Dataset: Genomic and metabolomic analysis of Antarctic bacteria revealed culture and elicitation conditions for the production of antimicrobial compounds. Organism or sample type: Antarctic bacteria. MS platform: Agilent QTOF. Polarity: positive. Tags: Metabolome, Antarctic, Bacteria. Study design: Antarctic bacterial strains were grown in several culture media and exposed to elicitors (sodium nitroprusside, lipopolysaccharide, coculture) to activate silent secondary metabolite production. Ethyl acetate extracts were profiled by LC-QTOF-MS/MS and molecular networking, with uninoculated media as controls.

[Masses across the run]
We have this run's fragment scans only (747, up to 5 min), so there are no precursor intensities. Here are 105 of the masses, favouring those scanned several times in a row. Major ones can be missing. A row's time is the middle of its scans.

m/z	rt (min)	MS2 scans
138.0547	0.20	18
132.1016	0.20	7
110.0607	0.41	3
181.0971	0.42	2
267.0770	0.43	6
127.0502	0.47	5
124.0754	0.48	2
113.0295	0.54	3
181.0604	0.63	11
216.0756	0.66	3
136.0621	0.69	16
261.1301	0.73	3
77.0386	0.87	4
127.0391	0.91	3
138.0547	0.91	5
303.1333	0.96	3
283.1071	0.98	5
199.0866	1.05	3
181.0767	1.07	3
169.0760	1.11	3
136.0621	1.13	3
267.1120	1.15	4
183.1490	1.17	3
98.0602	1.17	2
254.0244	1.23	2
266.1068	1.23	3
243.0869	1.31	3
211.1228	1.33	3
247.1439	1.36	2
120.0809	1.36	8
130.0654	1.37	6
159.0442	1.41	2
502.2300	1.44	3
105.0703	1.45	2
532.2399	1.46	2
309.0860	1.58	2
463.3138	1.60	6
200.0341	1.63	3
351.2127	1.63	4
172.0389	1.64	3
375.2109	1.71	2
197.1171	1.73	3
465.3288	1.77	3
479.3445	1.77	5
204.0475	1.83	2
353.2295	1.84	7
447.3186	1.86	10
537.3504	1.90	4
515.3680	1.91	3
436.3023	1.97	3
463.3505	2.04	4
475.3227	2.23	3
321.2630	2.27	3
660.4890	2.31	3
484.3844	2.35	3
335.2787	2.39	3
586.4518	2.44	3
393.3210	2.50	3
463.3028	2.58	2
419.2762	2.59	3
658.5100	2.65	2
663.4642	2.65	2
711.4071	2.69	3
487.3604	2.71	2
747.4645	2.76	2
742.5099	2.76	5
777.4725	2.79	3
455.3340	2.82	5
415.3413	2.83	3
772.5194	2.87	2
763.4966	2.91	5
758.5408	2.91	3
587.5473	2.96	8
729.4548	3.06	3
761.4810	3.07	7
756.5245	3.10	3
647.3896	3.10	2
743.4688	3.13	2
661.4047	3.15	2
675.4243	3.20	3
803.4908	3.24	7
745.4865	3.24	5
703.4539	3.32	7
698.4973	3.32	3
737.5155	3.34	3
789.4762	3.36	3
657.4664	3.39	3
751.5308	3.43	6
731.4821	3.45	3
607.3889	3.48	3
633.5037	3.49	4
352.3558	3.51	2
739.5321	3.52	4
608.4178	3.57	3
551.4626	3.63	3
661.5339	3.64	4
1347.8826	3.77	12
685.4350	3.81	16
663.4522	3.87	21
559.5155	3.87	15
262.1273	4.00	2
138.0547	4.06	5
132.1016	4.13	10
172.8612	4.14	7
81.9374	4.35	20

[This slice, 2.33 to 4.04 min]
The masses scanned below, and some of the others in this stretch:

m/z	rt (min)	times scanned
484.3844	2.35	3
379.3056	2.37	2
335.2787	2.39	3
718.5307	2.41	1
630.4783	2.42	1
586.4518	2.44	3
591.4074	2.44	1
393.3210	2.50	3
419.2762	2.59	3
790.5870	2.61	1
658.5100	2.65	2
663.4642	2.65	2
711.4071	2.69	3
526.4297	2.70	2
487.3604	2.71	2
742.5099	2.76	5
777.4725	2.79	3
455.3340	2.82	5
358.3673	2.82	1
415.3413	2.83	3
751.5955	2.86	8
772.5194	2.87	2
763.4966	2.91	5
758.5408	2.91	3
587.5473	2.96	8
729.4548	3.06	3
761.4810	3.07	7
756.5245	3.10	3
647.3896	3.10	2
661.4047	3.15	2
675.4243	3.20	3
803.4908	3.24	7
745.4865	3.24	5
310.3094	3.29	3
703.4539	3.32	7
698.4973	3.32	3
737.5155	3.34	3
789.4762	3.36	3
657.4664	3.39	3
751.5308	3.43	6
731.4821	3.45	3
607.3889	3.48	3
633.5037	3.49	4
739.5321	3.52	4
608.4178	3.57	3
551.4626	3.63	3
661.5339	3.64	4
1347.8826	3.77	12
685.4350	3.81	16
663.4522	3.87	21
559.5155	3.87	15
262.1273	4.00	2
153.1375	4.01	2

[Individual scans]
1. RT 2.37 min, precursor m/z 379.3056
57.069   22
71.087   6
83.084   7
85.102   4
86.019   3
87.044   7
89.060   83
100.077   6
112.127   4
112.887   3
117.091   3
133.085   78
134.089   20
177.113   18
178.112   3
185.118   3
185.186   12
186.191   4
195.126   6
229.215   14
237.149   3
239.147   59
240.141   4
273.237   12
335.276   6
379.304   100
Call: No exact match. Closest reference: Laureth-5, CCCCCCCCCCCCOCCOCCOCCOCCOCCO ([M+H]+ 407.3367), shifted by -28.0313 (-C2H4). Likely C20H42O6, observed as [M+H]+. Most simply C2H4 fewer (chain two carbons shorter), position undetermined. The link is tentative.
Peaks:
379.304 C20H43O6+ (precursor)
239.147 C10H23O6+ loss of C10H20
177.113 C8H17O4+
133.085 C6H13O3+
117.091 C6H13O2+
89.060 C4H9O2+
85.102 C6H13+
83.084 C6H11+
71.087 C5H11+
57.069 C4H9+

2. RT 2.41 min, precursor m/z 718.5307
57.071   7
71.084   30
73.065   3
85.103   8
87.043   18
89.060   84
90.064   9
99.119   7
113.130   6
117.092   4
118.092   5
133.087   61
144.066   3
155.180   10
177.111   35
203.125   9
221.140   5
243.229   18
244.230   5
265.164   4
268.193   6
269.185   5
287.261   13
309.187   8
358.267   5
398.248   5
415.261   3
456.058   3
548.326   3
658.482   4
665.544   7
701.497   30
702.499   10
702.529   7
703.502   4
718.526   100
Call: C35H76NO13+; most likely C35H72O13 as [M+NH4]+. No structure assigned. Estimated probability 0.94. Class: Organooxygen compounds.
Peaks:
718.526 C35H76NO13+ (precursor)
701.497 C35H73O13+ loss of NH3
309.187 C14H29O7+
265.164 C12H25O6+
243.229 C15H31O2+
203.125 C10H19O4+
177.111 C8H17O4+
155.180 C11H23+
133.087 C6H13O3+
117.092 C6H13O2+
89.060 C4H9O2+
87.043 C4H7O2+
73.065 C4H9O+
71.084 C5H11+
57.071 C4H9+
Structure candidates for C35H72O13 [M+NH4]+, most likely first:
0.48 CCCCCCCCCCCOCCOCCOCCOCCOCCOCCOCCOCCOCCOCCOCCOCCO
0.52 not listed

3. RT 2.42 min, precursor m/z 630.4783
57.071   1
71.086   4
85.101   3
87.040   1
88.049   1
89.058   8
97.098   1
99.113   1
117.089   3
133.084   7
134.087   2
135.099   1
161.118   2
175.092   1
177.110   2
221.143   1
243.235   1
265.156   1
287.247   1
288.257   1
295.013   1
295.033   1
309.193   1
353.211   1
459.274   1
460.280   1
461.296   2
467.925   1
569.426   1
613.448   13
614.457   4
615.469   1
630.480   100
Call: C31H68NO11+; most likely C31H64O11 as [M+NH4]+. No structure assigned. Estimated probability 0.90.
Peaks:
630.480 C31H68NO11+ (precursor)
613.448 C31H65O11+ loss of NH3
569.426 C29H61O10+ loss of C2H7NO
459.274 C20H43O11+ loss of C11H25N
265.156 C19H21O+
161.118 C8H17O3+
133.084 C6H13O3+
89.058 C4H9O2+
85.101 C6H13+
71.086 C5H11+
57.071 C4H9+
Structure candidates for C31H64O11 [M+NH4]+, most likely first:
0.48 CCCCCCCCCCCOCCOCCOCCOCCOCCOCCOCCOCCOCCOCCO
0.52 not listed

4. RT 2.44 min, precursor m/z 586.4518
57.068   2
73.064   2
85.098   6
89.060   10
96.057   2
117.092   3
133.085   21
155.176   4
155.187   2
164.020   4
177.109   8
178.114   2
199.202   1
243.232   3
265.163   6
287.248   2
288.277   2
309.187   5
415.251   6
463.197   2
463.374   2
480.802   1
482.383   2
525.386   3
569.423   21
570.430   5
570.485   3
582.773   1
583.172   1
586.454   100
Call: C29H64NO10+; most likely C29H60O10 as [M+NH4]+. No structure assigned. Estimated probability 0.93.
Peaks:
586.454 C29H64NO10+ (precursor)
569.423 C29H61O10+ loss of NH3
482.383 C28H52NO5+
415.251 C18H39O10+ loss of C11H25N
265.163 C12H25O6+
243.232 C15H31O2+
164.020 C4H6NO6+
133.085 C6H13O3+
117.092 C6H13O2+
89.060 C4H9O2+
73.064 C4H9O+
57.068 C4H9+
Structure candidates for C29H60O10 [M+NH4]+, most likely first:
0.44 CCCCCCCCCCCOCCOCCOCCOCCOCCOCCOCCOCCOCCO
0.56 not listed

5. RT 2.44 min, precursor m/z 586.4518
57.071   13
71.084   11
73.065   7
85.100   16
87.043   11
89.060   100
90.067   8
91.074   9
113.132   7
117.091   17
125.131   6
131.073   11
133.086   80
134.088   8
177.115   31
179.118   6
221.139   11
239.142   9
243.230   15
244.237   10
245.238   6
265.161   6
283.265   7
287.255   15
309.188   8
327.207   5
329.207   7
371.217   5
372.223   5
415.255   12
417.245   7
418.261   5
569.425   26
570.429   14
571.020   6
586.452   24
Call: The ion is C29H64NO10+. Estimated probability 1.00.
Peaks:
586.452 C29H64NO10+ (precursor)
569.425 C29H61O10+ loss of NH3
415.255 C18H39O10+ loss of C11H25N
372.223 C15H34NO9+
309.188 C14H29O7+
287.255 C17H35O3+
283.265 C18H35O2+
265.161 C12H25O6+
243.230 C15H31O2+
239.142 C17H19O+
221.139 C10H21O5+
133.086 C6H13O3+
125.131 C9H17+
117.091 C6H13O2+
113.132 C8H17+
91.074 C4H11O2+
89.060 C4H9O2+
87.043 C4H7O2+
85.100 C6H13+
73.065 C4H9O+
71.084 C5H11+
57.071 C4H9+

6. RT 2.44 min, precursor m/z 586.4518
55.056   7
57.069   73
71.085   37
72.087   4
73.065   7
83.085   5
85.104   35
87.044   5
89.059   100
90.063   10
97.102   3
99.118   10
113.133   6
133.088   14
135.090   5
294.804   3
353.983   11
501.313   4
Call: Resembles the [M+NH4]+ spectrum of Polidocanol (CCCCCCCCCCCCOCCOCCOCCOCCOCCOCCOCCOCCOCCO, m/z 600.4681); the precursor differs by -CH2. Formula C29H60O10, [M+NH4]+. Treat the relationship as a lead only.
Peaks:
113.133 C8H17+
99.118 C7H15+
97.102 C7H13+
89.059 C4H9O2+
87.044 C4H7O2+
83.085 C6H11+
73.065 C4H9O+
71.085 C5H11+
57.069 C4H9+

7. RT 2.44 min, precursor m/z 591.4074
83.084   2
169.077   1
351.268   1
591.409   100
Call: Elutes with scan 4, and together they fit one molecule, C29H60O10, as [M+NH4]+ there and [M+Na]+ here. That would make the ion C29H60NaO10+.
Peaks:
591.409 C29H60NaO10+ (precursor)
83.084 C6H11+

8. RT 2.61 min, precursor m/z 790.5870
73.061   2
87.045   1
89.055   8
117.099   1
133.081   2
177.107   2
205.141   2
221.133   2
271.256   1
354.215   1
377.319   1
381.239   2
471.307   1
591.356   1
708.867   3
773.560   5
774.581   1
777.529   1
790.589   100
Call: Best ion formula, uncertain: C39H84NO14+.

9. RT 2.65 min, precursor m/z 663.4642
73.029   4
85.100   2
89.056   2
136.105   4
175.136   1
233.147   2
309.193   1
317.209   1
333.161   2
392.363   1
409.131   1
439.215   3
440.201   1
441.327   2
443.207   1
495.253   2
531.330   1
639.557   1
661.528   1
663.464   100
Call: The ion is C33H68NaO11+. Another ion of the same compound would help confirm this.

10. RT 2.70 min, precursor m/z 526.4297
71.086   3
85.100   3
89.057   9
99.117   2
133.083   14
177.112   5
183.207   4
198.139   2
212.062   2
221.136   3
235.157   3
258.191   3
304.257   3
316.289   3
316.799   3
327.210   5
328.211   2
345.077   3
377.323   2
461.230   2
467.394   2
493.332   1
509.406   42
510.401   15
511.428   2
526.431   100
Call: The ion is C27H60NO8+. Estimated probability 0.92.
Peaks:
526.431 C27H60NO8+ (precursor)
510.401 C26H56NO8+ loss of CH4
509.406 C27H57O8+ loss of NH3
377.323 C21H45O5+ loss of C6H15NO3
99.117 C7H15+
85.100 C6H13+
71.086 C5H11+

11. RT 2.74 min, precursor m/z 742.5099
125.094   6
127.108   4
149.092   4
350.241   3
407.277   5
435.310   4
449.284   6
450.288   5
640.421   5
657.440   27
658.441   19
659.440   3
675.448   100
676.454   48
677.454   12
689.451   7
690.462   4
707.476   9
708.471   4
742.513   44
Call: The ion is C40H72NO11+. Estimated probability 1.00.
Peaks:
742.513 C40H72NO11+ (precursor)
708.471 C39H66NO10+
707.476 C40H67O10+ loss of H2O + NH3
675.448 C39H63O9+
640.421 C38H58NO7+
449.284 C26H41O6+
407.277 C24H39O5+

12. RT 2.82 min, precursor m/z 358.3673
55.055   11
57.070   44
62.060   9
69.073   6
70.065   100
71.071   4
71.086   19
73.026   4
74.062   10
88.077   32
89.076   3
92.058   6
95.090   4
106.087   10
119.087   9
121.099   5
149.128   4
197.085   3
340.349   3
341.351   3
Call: The ion is C22H48NO2+. Estimated probability 1.00.
Peaks:
121.099 C9H13+
71.086 C5H11+
57.070 C4H9+
55.055 C4H7+

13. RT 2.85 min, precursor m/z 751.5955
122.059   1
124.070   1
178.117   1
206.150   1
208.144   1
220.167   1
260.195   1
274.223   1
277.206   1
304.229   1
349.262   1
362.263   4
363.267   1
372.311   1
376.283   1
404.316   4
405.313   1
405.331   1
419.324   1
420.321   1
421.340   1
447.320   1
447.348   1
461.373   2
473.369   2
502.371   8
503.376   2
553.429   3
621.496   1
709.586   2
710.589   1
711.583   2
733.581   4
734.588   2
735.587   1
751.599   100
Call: Precursor loses H2O to 733.581, C2H2O to 709.586.

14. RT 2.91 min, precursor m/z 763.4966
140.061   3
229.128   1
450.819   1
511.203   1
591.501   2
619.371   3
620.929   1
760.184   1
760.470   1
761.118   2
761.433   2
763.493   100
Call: Best ion formula, uncertain: C38H76KO12+. Another ion of the same compound would help confirm this.

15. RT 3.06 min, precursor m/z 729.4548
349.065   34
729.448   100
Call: Best ion formula, uncertain: C40H66NaO10+. Another ion of the same compound would help confirm this.

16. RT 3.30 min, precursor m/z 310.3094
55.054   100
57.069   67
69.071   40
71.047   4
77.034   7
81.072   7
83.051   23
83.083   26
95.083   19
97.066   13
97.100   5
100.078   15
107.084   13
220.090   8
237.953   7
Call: The ion is C20H40NO+. Estimated probability 0.98.
Peaks:
107.084 C8H11+
97.100 C7H13+
97.066 C6H9O+
69.071 C5H9+
57.069 C4H9+
55.054 C4H7+

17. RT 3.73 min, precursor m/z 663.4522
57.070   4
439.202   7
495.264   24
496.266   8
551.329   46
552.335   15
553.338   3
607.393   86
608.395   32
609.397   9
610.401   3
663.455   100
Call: Tris(2,4-di-tert-butylphenyl)phosphate, C42H63O4P, [M+H]+, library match (level 2). SMILES CC(C)(C)c1ccc(OP(=O)(Oc2ccc(C(C)(C)C)cc2C(C)(C)C)Oc2ccc(C(C)(C)C)cc2C(C)(C)C)c(C(C)(C)C)c1.
Peaks:
663.455 C42H64O4P+ (precursor)
607.393 C38H56O4P+ loss of C4H8
551.329 C34H48O4P+ loss of C8H16
495.264 C30H40O4P+ loss of C12H24
439.202 C26H32O4P+

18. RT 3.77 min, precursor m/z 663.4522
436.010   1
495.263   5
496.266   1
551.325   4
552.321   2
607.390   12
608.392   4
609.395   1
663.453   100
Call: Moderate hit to Tris(2,4-di-tert-butylphenyl)phosphate, C(C)(C)(C)c1cc(C(C)(C)C)ccc1OP(=O)(Oc1ccc(C(C)(C)C)cc1C(C)(C)C)Oc1ccc(C(C)(C)C)cc1C(C)(C)C; C42H63O4P as [M+H]+. The formula is firmer than the structure.
Peaks:
663.453 C42H64O4P+ (precursor)
607.390 C38H56O4P+ loss of C4H8
551.325 C34H48O4P+ loss of C8H16
495.263 C30H40O4P+ loss of C12H24

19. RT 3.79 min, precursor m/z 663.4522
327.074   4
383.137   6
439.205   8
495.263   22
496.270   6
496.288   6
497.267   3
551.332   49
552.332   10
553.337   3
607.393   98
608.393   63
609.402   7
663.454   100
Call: [M+H]+, C42H63O4P, CC(C)(C)c1ccc(OP(=O)(Oc2ccc(C(C)(C)C)cc2C(C)(C)C)Oc2ccc(C(C)(C)C)cc2C(C)(C)C)c(C(C)(C)C)c1, Tris(2,4-di-tert-butylphenyl)phosphate [level 2].
Peaks:
663.454 C42H64O4P+ (precursor)
609.402 C38H58O4P+ loss of C4H6
607.393 C38H56O4P+ loss of C4H8
551.332 C34H48O4P+ loss of C8H16
495.263 C30H40O4P+ loss of C12H24
439.205 C26H32O4P+
383.137 C22H24O4P+

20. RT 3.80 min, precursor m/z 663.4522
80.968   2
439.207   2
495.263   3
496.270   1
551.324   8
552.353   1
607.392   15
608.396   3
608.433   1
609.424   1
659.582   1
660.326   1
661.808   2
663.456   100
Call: Tentative: Tris(2,4-di-tert-butylphenyl)phosphate (C42H63O4P, [M+H]+), CC(C)(C)c1ccc(OP(=O)(Oc2ccc(C(C)(C)C)cc2C(C)(C)C)Oc2ccc(C(C)(C)C)cc2C(C)(C)C)c(C(C)(C)C)c1, or a close isomer.
Peaks:
663.456 C42H64O4P+ (precursor)
607.392 C38H56O4P+ loss of C4H8
495.263 C30H40O4P+ loss of C12H24

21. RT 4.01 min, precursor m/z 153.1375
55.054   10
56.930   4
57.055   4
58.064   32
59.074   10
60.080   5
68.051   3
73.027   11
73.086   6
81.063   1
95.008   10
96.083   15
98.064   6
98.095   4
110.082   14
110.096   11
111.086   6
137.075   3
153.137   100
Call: Best ion formula, uncertain: C9H17N2+. Estimated probability 0.76.
Peaks:
153.137 C9H17N2+ (precursor)
110.096 C7H12N+ loss of C2H5N
98.095 C6H12N+ loss of C3H5N
68.051 C4H6N+ loss of C5H11N
60.080 C3H10N+ loss of C6H7N
58.064 C3H8N+ loss of C6H9N
55.054 C4H7+ loss of C5H10N2

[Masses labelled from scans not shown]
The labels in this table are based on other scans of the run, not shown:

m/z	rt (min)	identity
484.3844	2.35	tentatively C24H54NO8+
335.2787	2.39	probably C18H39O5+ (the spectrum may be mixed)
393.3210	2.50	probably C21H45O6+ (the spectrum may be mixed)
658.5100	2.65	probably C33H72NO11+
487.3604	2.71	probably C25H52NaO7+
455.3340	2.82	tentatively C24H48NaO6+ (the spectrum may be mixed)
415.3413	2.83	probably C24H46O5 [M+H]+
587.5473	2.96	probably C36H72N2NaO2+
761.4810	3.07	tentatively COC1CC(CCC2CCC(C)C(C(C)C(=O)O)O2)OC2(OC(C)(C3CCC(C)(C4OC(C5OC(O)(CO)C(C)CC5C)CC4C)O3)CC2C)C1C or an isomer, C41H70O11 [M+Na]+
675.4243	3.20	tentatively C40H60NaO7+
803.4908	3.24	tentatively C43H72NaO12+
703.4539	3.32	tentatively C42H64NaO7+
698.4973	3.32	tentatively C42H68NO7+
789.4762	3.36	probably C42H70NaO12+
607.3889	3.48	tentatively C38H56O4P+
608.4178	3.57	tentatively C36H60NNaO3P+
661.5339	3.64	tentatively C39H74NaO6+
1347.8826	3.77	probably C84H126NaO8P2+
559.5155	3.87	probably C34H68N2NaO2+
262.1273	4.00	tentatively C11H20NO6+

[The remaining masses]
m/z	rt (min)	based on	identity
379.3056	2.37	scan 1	probably C20H42O6 [M+H]+
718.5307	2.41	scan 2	probably C35H72O13 [M+NH4]+
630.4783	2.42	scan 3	probably C31H64O11 [M+NH4]+
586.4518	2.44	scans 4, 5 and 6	probably C29H60O10 [M+NH4]+
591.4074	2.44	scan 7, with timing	probably [M+Na]+ of the molecule that gives 586.4518 (C29H60O10)
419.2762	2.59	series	likely an ethoxylated polymer, one of a series with steps of C2H4O
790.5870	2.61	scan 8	tentatively C39H84NO14+
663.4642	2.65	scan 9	probably C33H68NaO11+
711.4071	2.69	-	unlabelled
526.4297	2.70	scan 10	C27H60NO8+
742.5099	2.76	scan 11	C40H72NO11+
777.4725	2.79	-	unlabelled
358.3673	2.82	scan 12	C22H48NO2+
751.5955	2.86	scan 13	unlabelled
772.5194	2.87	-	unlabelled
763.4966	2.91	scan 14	tentatively C38H76KO12+
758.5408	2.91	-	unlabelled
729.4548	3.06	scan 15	tentatively C40H66NaO10+
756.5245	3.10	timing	probably [M+NH4]+ of the molecule that gives 761.4810 (C41H70O11)
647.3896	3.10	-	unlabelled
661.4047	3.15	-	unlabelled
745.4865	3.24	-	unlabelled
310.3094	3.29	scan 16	C20H40NO+
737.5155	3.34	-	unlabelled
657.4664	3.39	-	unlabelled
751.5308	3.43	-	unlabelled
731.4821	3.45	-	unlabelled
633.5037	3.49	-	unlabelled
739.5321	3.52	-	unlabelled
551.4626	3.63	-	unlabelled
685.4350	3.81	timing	probably [M+Na]+ of the molecule that gives 663.4522 (putatively Tris(2,4-di-tert-butylphenyl)phosphate), usually a lab contaminant
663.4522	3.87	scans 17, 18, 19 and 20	putatively Tris(2,4-di-tert-butylphenyl)phosphate, C42H63O4P [M+H]+, usually a lab contaminant
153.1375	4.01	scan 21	tentatively C9H17N2+

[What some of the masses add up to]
- At 2.44 min, 2 masses probably come from one molecule, C29H60O10: 586.4518 [M+NH4]+ and 591.4074 [M+Na]+.
- At 3.07 min, 2 masses probably come from one molecule, tentatively COC1CC(CCC2CCC(C)C(C(C)C(=O)O)O2)OC2(OC(C)(C3CCC(C)(C4OC(C5OC(O)(CO)C(C)CC5C)CC4C)O3)CC2C)C1C or an isomer (C41H70O11): 761.4810 [M+Na]+ and 756.5245 [M+NH4]+.
- At 3.87 min, 2 masses probably come from one molecule, putatively Tris(2,4-di-tert-butylphenyl)phosphate (C42H63O4P), usually a lab contaminant: 663.4522 [M+H]+ and 685.4350 [M+Na]+.